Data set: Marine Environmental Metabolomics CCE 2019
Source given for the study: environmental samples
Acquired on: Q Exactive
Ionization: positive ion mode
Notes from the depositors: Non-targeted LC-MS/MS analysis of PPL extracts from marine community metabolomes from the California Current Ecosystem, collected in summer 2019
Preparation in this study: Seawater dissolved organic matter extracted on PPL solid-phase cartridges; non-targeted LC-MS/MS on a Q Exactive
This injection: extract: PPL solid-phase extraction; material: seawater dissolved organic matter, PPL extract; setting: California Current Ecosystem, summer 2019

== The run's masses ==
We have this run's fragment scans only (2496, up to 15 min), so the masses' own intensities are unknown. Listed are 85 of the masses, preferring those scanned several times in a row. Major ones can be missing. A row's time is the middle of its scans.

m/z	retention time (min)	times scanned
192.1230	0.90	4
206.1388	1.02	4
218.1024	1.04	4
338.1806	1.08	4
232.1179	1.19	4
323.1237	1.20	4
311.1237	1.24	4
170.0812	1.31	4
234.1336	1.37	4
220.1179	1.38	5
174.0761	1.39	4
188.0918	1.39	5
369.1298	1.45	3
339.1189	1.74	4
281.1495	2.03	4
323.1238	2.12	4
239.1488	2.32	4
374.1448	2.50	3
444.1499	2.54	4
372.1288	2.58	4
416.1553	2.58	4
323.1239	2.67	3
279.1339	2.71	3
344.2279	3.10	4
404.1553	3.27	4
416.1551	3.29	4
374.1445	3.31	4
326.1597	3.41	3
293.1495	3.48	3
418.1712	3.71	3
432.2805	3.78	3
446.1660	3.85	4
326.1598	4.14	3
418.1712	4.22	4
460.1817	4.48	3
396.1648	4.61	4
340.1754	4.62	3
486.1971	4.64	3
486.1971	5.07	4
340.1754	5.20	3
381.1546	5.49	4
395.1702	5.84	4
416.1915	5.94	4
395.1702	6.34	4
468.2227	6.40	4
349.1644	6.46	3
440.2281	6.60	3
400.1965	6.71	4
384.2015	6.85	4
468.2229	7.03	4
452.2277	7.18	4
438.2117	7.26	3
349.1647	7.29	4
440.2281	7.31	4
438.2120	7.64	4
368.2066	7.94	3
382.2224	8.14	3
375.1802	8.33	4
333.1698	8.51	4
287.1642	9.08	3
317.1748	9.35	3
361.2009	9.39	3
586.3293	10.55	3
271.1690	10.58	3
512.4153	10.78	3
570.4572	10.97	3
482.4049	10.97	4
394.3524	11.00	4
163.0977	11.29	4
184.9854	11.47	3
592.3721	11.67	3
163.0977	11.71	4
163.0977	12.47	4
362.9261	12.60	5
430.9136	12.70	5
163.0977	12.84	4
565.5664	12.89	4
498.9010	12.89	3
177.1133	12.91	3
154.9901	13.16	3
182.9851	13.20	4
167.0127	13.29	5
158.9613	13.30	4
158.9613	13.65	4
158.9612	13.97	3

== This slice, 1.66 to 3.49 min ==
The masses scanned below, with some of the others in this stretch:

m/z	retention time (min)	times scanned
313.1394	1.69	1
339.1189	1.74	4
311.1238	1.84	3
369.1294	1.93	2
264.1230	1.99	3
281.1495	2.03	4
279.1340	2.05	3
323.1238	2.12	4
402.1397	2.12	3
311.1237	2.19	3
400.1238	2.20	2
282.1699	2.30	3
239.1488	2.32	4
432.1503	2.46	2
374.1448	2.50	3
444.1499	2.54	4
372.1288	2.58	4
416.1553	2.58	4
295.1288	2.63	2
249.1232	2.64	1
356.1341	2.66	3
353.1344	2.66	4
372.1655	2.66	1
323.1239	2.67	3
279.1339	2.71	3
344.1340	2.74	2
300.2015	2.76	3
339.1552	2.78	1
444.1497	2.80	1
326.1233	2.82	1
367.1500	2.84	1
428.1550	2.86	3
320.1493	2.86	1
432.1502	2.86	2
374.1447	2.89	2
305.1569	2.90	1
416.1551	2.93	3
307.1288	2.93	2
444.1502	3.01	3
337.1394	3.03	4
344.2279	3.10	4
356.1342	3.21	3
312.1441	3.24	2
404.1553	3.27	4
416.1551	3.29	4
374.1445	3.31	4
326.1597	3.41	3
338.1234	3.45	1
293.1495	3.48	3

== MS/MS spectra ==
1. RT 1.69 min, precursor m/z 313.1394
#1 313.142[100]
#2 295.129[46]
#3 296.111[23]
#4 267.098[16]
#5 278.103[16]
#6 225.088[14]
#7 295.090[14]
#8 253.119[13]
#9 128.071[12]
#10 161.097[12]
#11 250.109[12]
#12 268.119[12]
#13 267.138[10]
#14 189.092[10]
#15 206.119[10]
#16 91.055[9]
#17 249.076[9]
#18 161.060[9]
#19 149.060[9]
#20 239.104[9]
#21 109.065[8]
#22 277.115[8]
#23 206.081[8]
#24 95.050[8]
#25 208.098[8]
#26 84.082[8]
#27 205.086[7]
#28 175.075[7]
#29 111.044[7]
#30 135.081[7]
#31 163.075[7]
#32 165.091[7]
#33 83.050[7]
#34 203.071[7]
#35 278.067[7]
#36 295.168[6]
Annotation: Ion formula C14H21N2O6+; adduct and structure open.
Fragment ions:
- m/z 83.050 C5H7O+
- m/z 84.082 C5H10N+
- m/z 91.055 C7H7+
- m/z 95.050 C6H7O+
- m/z 109.065 C7H9O+
- m/z 111.044 C6H7O2+
- m/z 128.071 C6H10NO2+
- m/z 135.081 C9H11O+
- m/z 149.060 C9H9O2+
- m/z 161.060 C10H9O2+
- m/z 161.097 C11H13O+
- m/z 163.075 C10H11O2+
- m/z 165.091 C10H13O2+
- m/z 175.075 C11H11O2+
- m/z 189.092 C12H13O2+
- m/z 203.071 C12H11O3+
- m/z 205.086 C12H13O3+
- m/z 206.081 C11H12NO3+
- m/z 206.119 C12H16NO2+
- m/z 208.098 C11H14NO3+
- m/z 225.088 C10H13N2O4+ (loss of C4H8O2)
- m/z 239.104 C11H15N2O4+ (loss of C3H6O2)
- m/z 249.076 C13H13O5+
- m/z 250.109 C13H16NO4+ (loss of CH5NO2)
- m/z 253.119 C12H17N2O4+ (loss of C2H4O2)
- m/z 267.098 C12H15N2O5+ (loss of C2H6O)
- m/z 268.119 C13H18NO5+ (loss of CH3NO)
- m/z 278.103 C14H16NO5+ (loss of H2O + NH3)
- m/z 295.129 C14H19N2O5+ (loss of H2O)
- m/z 313.142 C14H21N2O6+ (precursor)

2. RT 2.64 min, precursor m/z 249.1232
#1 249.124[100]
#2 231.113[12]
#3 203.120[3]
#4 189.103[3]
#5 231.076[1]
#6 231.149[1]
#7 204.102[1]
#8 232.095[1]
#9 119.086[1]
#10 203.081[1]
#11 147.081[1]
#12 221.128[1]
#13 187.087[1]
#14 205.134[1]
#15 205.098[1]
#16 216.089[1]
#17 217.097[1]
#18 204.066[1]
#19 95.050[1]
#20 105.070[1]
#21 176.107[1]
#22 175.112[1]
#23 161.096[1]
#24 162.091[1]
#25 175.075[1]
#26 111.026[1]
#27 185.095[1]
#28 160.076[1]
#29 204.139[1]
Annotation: Best ion formula, uncertain: C13H17N2O3+. This scan alone may not settle the call.
Fragment ions:
- m/z 95.050 C6H7O+
- m/z 105.070 C8H9+
- m/z 119.086 C9H11+
- m/z 147.081 C10H11O+
- m/z 160.076 C10H10NO+ (loss of C3H7NO2)
- m/z 161.096 C11H13O+ (loss of C2H4N2O2)
- m/z 162.091 C10H12NO+ (loss of C3H5NO2)
- m/z 175.112 C12H15O+ (loss of CH2N2O2)
- m/z 176.107 C11H14NO+ (loss of C2H3NO2)
- m/z 187.087 C11H11N2O+ (loss of C2H6O2)
- m/z 189.103 C11H13N2O+ (loss of C2H4O2)
- m/z 203.081 C11H11N2O2+ (loss of C2H6O)
- m/z 204.066 C11H10NO3+ (loss of C2H7N)
- m/z 204.102 C12H14NO2+ (loss of CH3NO)
- m/z 205.098 C11H13N2O2+ (loss of C2H4O)
- m/z 205.134 C12H17N2O+ (loss of CO2)
- m/z 217.097 C12H13N2O2+ (loss of CH4O)
- m/z 221.128 C12H17N2O2+ (loss of CO)
- m/z 231.113 C13H15N2O2+ (loss of H2O)
- m/z 249.124 C13H17N2O3+ (precursor)

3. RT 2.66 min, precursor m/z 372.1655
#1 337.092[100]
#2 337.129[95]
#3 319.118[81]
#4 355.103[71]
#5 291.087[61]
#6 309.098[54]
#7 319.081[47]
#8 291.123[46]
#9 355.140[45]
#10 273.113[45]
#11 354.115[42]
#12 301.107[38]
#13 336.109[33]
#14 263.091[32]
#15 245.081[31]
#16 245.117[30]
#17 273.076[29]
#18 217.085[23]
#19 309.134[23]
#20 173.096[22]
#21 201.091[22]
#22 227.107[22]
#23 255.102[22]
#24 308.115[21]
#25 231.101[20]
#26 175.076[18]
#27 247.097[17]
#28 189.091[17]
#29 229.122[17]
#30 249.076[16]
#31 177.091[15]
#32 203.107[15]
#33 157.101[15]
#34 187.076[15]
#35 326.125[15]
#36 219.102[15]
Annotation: Ion formula C17H26NO8+; adduct and structure open.
Fragment ions:
- m/z 157.101 C12H13+
- m/z 173.096 C12H13O+
- m/z 175.076 C11H11O2+
- m/z 177.091 C11H13O2+
- m/z 187.076 C12H11O2+
- m/z 189.091 C12H13O2+
- m/z 201.091 C13H13O2+
- m/z 203.107 C13H15O2+
- m/z 219.102 C13H15O3+
- m/z 227.107 C15H15O2+
- m/z 229.122 C15H17O2+
- m/z 245.081 C14H13O4+
- m/z 245.117 C15H17O3+
- m/z 247.097 C14H15O4+
- m/z 255.102 C16H15O3+
- m/z 273.076 C15H13O5+
- m/z 273.113 C16H17O4+
- m/z 291.087 C15H15O6+
- m/z 291.123 C16H19O5+
- m/z 301.107 C17H17O5+
- m/z 308.115 C15H18NO6+
- m/z 309.098 C15H17O7+
- m/z 309.134 C16H21O6+ (loss of CH5NO2)
- m/z 319.118 C17H19O6+ (loss of 2 H2O + NH3)
- m/z 326.125 C15H20NO7+ (loss of C2H6O)
- m/z 337.129 C17H21O7+ (loss of H2O + NH3)
- m/z 355.140 C17H23O8+ (loss of NH3)

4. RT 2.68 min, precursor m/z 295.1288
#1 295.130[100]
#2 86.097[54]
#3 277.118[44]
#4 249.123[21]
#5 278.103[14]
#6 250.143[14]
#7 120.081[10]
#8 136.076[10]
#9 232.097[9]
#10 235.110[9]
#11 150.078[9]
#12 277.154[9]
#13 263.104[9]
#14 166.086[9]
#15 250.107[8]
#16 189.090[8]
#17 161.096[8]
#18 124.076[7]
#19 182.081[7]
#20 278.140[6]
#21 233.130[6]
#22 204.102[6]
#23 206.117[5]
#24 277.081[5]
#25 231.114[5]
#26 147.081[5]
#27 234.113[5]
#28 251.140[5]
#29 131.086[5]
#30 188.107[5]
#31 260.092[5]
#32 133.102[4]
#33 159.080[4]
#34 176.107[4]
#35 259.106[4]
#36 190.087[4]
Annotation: Likely formula C14H18N2O5 ([M+H]+, ion C14H19N2O5+).
Fragment ions:
- m/z 86.097 C5H12N+
- m/z 120.081 C8H10N+
- m/z 124.076 C7H10NO+
- m/z 131.086 C10H11+
- m/z 133.102 C10H13+
- m/z 136.076 C8H10NO+
- m/z 147.081 C10H11O+
- m/z 159.080 C11H11O+
- m/z 161.096 C11H13O+
- m/z 166.086 C9H12NO2+
- m/z 176.107 C11H14NO+
- m/z 182.081 C9H12NO3+
- m/z 188.107 C12H14NO+
- m/z 190.087 C11H12NO2+
- m/z 204.102 C12H14NO2+ (loss of C2H5NO3)
- m/z 231.114 C13H15N2O2+ (loss of CH2O2 + H2O)
- m/z 232.097 C13H14NO3+ (loss of CH5NO2)
- m/z 234.113 C13H16NO3+ (loss of CH3NO2)
- m/z 249.123 C13H17N2O3+ (loss of CH2O2)
- m/z 251.140 C13H19N2O3+ (loss of CO2)
- m/z 260.092 C14H14NO4+ (loss of H2O + NH3)
- m/z 263.104 C13H15N2O4+ (loss of CH4O)
- m/z 277.118 C14H17N2O4+ (loss of H2O)
- m/z 278.103 C14H16NO5+ (loss of NH3)
- m/z 295.130 C14H19N2O5+ (precursor)

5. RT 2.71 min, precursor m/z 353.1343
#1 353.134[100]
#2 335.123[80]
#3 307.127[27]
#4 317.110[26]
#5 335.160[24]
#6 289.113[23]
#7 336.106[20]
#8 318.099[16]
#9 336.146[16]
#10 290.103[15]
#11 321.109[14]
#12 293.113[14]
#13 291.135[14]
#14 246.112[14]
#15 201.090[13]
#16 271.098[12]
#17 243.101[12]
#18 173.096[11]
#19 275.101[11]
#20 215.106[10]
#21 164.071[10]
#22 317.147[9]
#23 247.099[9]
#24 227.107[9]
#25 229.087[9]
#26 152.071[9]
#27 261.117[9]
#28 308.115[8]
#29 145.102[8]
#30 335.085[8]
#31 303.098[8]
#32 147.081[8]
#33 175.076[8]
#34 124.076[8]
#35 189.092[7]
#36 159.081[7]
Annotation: Best ion formula, uncertain: C16H21N2O7+.

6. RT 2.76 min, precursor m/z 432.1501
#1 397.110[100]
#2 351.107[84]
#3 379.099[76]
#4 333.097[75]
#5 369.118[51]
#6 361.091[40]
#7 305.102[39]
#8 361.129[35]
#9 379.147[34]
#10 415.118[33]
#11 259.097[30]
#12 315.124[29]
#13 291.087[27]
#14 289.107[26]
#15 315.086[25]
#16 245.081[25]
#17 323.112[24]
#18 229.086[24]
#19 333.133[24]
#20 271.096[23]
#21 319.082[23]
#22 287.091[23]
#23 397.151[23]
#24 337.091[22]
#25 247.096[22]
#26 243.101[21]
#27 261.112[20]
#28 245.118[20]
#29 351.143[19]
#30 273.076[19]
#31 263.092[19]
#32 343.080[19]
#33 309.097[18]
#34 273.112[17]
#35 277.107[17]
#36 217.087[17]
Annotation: Ion formula C18H26NO11+; adduct and structure open.

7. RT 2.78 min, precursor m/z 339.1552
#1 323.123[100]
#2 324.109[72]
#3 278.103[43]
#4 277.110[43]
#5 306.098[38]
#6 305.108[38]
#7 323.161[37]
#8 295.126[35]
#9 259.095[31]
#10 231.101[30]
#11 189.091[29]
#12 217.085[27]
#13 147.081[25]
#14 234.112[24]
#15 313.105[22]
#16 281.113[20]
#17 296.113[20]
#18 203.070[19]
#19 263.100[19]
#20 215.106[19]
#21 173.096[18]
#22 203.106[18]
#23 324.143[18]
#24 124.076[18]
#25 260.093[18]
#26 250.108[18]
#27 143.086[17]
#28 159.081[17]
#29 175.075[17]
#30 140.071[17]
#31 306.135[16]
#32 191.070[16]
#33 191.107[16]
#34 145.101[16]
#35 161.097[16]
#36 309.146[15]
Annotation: Best ion formula, uncertain: C16H23N2O6+. This scan alone may not settle the call.

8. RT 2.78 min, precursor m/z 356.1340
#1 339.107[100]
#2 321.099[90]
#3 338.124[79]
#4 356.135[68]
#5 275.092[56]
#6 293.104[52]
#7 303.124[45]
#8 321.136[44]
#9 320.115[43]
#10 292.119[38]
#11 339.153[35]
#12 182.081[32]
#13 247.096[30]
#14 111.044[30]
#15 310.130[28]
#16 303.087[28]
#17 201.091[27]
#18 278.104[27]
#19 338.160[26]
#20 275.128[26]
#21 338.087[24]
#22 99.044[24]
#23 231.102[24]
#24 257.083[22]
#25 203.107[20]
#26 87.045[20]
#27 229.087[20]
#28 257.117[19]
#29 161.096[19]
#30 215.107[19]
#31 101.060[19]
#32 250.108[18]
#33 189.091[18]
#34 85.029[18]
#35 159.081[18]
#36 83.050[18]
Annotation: Ion formula C16H22NO8+; adduct and structure open.
Fragment ions:
- m/z 83.050 C5H7O+
- m/z 85.029 C4H5O2+
- m/z 87.045 C4H7O2+
- m/z 99.044 C5H7O2+
- m/z 101.060 C5H9O2+
- m/z 111.044 C6H7O2+
- m/z 159.081 C11H11O+
- m/z 161.096 C11H13O+
- m/z 182.081 C9H12NO3+
- m/z 189.091 C12H13O2+
- m/z 201.091 C13H13O2+
- m/z 203.107 C13H15O2+
- m/z 215.107 C14H15O2+
- m/z 229.087 C14H13O3+
- m/z 231.102 C14H15O3+
- m/z 250.108 C13H16NO4+
- m/z 275.092 C15H15O5+
- m/z 278.104 C14H16NO5+ (loss of C2H6O3)
- m/z 292.119 C15H18NO5+ (loss of CH2O2 + H2O)
- m/z 303.087 C16H15O6+ (loss of 2 H2O + NH3)
- m/z 310.130 C15H20NO6+ (loss of CH2O2)
- m/z 320.115 C16H18NO6+ (loss of 2 H2O)
- m/z 321.099 C16H17O7+ (loss of H2O + NH3)
- m/z 338.124 C16H20NO7+ (loss of H2O)
- m/z 356.135 C16H22NO8+ (precursor)

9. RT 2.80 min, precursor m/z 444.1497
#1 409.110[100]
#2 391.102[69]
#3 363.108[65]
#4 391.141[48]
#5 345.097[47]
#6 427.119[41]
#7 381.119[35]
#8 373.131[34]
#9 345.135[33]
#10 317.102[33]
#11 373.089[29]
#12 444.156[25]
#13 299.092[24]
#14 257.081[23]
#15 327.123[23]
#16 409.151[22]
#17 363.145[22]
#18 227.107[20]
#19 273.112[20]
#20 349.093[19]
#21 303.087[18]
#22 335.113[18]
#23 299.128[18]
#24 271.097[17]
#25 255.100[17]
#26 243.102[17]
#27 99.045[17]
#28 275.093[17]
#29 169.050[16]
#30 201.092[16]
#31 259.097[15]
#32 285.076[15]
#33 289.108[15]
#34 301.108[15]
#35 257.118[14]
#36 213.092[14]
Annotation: Likely formula C19H22O11 ([M+NH4]+, ion C19H26NO11+).
Fragment ions:
- m/z 99.045 C5H7O2+
- m/z 169.050 C8H9O4+
- m/z 201.092 C13H13O2+
- m/z 213.092 C14H13O2+
- m/z 227.107 C15H15O2+
- m/z 243.102 C15H15O3+
- m/z 257.118 C16H17O3+
- m/z 259.097 C15H15O4+
- m/z 271.097 C16H15O4+
- m/z 273.112 C16H17O4+
- m/z 275.093 C15H15O5+
- m/z 285.076 C16H13O5+
- m/z 289.108 C16H17O5+
- m/z 299.092 C17H15O5+
- m/z 299.128 C18H19O4+
- m/z 301.108 C17H17O5+
- m/z 303.087 C16H15O6+
- m/z 317.102 C17H17O6+
- m/z 335.113 C17H19O7+
- m/z 345.097 C18H17O7+
- m/z 349.093 C17H17O8+
- m/z 363.108 C18H19O8+
- m/z 381.119 C18H21O9+ (loss of CH5NO2)
- m/z 444.156 C19H26NO11+ (precursor)

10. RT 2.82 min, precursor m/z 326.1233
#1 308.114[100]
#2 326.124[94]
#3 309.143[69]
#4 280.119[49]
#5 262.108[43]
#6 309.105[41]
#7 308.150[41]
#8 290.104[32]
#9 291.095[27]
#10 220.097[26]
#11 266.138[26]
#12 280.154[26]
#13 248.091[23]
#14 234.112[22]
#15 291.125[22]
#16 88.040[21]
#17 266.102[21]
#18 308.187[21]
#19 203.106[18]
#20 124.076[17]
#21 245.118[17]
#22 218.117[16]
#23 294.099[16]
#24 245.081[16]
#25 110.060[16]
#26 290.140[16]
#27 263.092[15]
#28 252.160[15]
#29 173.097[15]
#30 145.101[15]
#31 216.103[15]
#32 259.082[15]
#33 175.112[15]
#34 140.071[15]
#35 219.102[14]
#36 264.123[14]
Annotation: Likely formula C15H19NO7 ([M+H]+, ion C15H20NO7+).
Fragment ions:
- m/z 88.040 C3H6NO2+
- m/z 110.060 C6H8NO+
- m/z 124.076 C7H10NO+
- m/z 140.071 C7H10NO2+
- m/z 145.101 C11H13+
- m/z 173.097 C12H13O+
- m/z 175.112 C12H15O+
- m/z 216.103 C13H14NO2+
- m/z 219.102 C13H15O3+
- m/z 220.097 C12H14NO3+
- m/z 245.081 C14H13O4+
- m/z 259.082 C11H15O7+ (loss of C4H5N)
- m/z 262.108 C14H16NO4+ (loss of CH2O2 + H2O)
- m/z 263.092 C14H15O5+ (loss of CH5NO2)
- m/z 264.123 C14H18NO4+ (loss of CH2O3)
- m/z 280.119 C14H18NO5+ (loss of CH2O2)
- m/z 290.104 C15H16NO5+ (loss of 2 H2O)
- m/z 294.099 C14H16NO6+ (loss of CH4O)
- m/z 308.114 C15H18NO6+ (loss of H2O)
- m/z 326.124 C15H20NO7+ (precursor)

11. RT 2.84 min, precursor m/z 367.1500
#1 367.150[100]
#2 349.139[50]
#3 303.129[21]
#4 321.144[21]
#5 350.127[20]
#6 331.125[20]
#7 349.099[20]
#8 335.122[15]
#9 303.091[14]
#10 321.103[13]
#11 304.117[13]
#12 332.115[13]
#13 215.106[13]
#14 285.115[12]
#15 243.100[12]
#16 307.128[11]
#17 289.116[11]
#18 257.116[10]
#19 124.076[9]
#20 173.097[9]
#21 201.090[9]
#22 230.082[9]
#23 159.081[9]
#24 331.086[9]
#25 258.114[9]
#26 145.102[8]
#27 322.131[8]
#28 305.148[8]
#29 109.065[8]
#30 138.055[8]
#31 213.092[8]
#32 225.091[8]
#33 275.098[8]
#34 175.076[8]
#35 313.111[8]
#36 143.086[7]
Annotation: Ion formula C17H23N2O7+; adduct and structure open. This scan alone may not settle the call.

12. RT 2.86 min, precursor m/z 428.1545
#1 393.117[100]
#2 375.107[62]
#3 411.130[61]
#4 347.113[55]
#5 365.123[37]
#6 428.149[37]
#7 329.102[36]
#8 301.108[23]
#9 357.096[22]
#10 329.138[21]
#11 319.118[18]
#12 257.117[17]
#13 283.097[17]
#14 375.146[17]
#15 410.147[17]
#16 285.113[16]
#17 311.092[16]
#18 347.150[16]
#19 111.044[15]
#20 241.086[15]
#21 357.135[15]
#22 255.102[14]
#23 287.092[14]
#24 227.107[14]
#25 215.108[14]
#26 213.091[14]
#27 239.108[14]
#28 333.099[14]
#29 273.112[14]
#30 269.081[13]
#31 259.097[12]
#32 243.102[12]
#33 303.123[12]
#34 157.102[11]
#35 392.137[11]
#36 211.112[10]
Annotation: Likely formula C19H22O10 ([M+NH4]+, ion C19H26NO10+).
Fragment ions:
- m/z 111.044 C6H7O2+
- m/z 157.102 C12H13+
- m/z 211.112 C15H15O+
- m/z 213.091 C14H13O2+
- m/z 215.108 C14H15O2+
- m/z 227.107 C15H15O2+
- m/z 243.102 C15H15O3+
- m/z 255.102 C16H15O3+
- m/z 257.117 C16H17O3+
- m/z 259.097 C15H15O4+
- m/z 269.081 C16H13O4+
- m/z 273.112 C16H17O4+
- m/z 283.097 C17H15O4+
- m/z 285.113 C17H17O4+
- m/z 287.092 C16H15O5+
- m/z 301.108 C17H17O5+
- m/z 303.123 C17H19O5+
- m/z 311.092 C18H15O5+
- m/z 319.118 C17H19O6+
- m/z 329.102 C18H17O6+
- m/z 333.099 C17H17O7+
- m/z 347.113 C18H19O7+
- m/z 365.123 C18H21O8+ (loss of CH5NO2)
- m/z 411.130 C19H23O10+ (loss of NH3)

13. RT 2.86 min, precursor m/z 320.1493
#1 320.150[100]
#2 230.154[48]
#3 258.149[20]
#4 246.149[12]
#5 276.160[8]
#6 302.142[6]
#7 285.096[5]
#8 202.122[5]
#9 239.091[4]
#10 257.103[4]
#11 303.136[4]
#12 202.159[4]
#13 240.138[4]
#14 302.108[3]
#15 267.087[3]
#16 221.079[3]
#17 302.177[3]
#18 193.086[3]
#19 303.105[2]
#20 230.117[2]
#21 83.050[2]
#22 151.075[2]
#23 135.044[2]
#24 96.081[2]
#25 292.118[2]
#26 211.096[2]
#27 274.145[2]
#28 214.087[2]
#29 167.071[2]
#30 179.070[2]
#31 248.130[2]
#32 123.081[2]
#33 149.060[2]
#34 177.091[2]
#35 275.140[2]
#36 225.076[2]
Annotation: Likely formula C17H21NO5 ([M+H]+, ion C17H22NO5+).
Fragment ions:
- m/z 83.050 C5H7O+
- m/z 96.081 C6H10N+
- m/z 135.044 C8H7O2+
- m/z 151.075 C9H11O2+
- m/z 193.086 C11H13O3+
- m/z 202.159 C14H20N+
- m/z 211.096 C11H15O4+
- m/z 214.087 C13H12NO2+
- m/z 230.117 C14H16NO2+ (loss of C3H6O3)
- m/z 230.154 C15H20NO+ (loss of C2H2O4)
- m/z 239.091 C12H15O5+ (loss of C5H7N)
- m/z 240.138 C16H18NO+ (loss of CH4O4)
- m/z 246.149 C15H20NO2+ (loss of C2H2O3)
- m/z 258.149 C16H20NO2+ (loss of CH2O3)
- m/z 274.145 C16H20NO3+ (loss of CH2O2)
- m/z 276.160 C16H22NO3+ (loss of CO2)
- m/z 292.118 C15H18NO5+ (loss of C2H4)
- m/z 320.150 C17H22NO5+ (precursor)

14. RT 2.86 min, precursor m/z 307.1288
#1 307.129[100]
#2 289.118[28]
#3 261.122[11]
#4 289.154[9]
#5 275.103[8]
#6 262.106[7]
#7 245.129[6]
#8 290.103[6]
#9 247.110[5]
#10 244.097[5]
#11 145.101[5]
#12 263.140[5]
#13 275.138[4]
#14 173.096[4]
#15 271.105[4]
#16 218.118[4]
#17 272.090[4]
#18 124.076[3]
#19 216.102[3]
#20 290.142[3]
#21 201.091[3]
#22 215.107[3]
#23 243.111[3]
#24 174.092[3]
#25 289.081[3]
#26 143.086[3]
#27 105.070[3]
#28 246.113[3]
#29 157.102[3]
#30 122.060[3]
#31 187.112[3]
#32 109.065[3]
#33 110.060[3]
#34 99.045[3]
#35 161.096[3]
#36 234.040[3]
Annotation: Best ion formula, uncertain: C15H19N2O5+.

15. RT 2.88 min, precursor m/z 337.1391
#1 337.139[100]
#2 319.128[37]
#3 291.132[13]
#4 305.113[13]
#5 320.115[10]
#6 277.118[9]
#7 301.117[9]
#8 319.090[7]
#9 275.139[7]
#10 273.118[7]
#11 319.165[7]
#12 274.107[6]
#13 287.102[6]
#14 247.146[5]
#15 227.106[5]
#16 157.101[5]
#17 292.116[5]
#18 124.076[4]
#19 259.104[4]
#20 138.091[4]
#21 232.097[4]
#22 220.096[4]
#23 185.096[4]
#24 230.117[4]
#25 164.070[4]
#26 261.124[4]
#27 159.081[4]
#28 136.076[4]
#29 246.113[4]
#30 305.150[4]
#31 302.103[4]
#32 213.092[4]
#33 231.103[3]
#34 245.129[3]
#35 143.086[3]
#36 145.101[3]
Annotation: Best ion formula, uncertain: C16H21N2O6+.

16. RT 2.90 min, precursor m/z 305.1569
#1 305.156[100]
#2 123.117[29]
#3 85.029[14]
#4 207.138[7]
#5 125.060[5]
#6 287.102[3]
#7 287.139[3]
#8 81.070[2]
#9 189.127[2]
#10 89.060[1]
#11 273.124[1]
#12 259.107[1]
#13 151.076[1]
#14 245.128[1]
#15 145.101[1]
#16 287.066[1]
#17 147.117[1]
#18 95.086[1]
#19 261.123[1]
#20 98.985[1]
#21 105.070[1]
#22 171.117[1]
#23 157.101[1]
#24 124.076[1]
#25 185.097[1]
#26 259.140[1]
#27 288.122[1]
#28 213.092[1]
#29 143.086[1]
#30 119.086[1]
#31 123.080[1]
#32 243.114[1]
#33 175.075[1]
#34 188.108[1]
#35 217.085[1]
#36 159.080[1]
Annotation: Formula candidates: C18H25O2S+ 0.77; C12H26NaO7+ 0.12. If C18H25O2S+: assigned product ions: 207.138 C13H19O2+, 125.060 C7H9O2+, 123.117 C9H15+, 85.029 C4H5O2+, 81.070 C6H9+.

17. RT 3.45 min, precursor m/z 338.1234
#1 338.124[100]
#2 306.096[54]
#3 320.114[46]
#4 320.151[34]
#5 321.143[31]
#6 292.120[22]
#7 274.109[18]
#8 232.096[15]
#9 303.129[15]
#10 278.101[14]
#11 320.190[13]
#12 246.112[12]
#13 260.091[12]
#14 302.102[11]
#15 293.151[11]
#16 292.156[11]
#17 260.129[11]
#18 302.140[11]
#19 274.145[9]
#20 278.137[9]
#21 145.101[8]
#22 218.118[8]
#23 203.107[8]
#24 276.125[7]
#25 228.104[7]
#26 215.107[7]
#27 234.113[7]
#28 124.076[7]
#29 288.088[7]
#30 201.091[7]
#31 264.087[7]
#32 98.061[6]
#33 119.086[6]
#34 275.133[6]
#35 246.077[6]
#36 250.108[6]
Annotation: Best ion formula, uncertain: C16H20NO7+. Another ion of the same compound would help confirm this.

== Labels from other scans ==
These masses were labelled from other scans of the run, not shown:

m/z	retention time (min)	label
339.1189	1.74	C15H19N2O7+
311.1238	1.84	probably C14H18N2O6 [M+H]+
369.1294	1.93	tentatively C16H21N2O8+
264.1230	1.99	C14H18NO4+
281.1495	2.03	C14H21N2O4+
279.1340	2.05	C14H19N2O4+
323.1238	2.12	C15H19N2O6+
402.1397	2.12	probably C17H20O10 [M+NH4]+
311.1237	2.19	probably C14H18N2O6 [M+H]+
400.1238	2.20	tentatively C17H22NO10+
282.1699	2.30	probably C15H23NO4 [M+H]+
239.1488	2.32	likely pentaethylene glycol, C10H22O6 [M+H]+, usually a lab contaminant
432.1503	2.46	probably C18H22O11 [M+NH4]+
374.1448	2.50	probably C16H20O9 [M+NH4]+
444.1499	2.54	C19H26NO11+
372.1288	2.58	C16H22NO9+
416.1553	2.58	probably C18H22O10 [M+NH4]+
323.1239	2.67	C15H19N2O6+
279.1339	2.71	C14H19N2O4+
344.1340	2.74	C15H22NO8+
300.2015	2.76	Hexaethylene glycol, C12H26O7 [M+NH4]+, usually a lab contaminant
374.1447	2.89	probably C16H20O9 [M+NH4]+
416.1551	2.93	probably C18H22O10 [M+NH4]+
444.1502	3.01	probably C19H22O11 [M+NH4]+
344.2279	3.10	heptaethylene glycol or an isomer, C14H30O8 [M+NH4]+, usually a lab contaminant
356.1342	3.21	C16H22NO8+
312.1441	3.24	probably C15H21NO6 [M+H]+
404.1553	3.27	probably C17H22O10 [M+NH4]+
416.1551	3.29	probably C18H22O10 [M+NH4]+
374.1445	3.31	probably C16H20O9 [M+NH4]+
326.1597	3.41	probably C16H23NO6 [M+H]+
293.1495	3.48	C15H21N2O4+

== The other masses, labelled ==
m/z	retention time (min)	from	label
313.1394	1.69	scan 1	C14H21N2O6+
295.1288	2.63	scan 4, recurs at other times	probably C14H18N2O5 [M+H]+ (perhaps background, or a peak's tail)
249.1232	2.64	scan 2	tentatively C13H17N2O3+
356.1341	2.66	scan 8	C16H22NO8+
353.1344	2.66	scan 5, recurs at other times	tentatively C16H21N2O7+ (perhaps background, or a peak's tail)
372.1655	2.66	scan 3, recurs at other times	C17H26NO8+ (perhaps background, or a peak's tail)
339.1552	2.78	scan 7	tentatively C16H23N2O6+
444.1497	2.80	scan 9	probably C19H22O11 [M+NH4]+
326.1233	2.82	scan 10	probably C15H19NO7 [M+H]+
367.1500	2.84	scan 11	probably C17H23N2O7+
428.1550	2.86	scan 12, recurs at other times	probably C19H22O10 [M+NH4]+ (perhaps background, or a peak's tail)
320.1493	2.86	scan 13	probably C17H21NO5 [M+H]+
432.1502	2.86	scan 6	probably C18H26NO11+
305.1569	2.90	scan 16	unknown
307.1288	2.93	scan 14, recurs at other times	tentatively C15H19N2O5+ (perhaps background, or a peak's tail)
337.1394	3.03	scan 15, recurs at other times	tentatively C16H21N2O6+ (perhaps background, or a peak's tail)
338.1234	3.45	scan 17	tentatively C16H20NO7+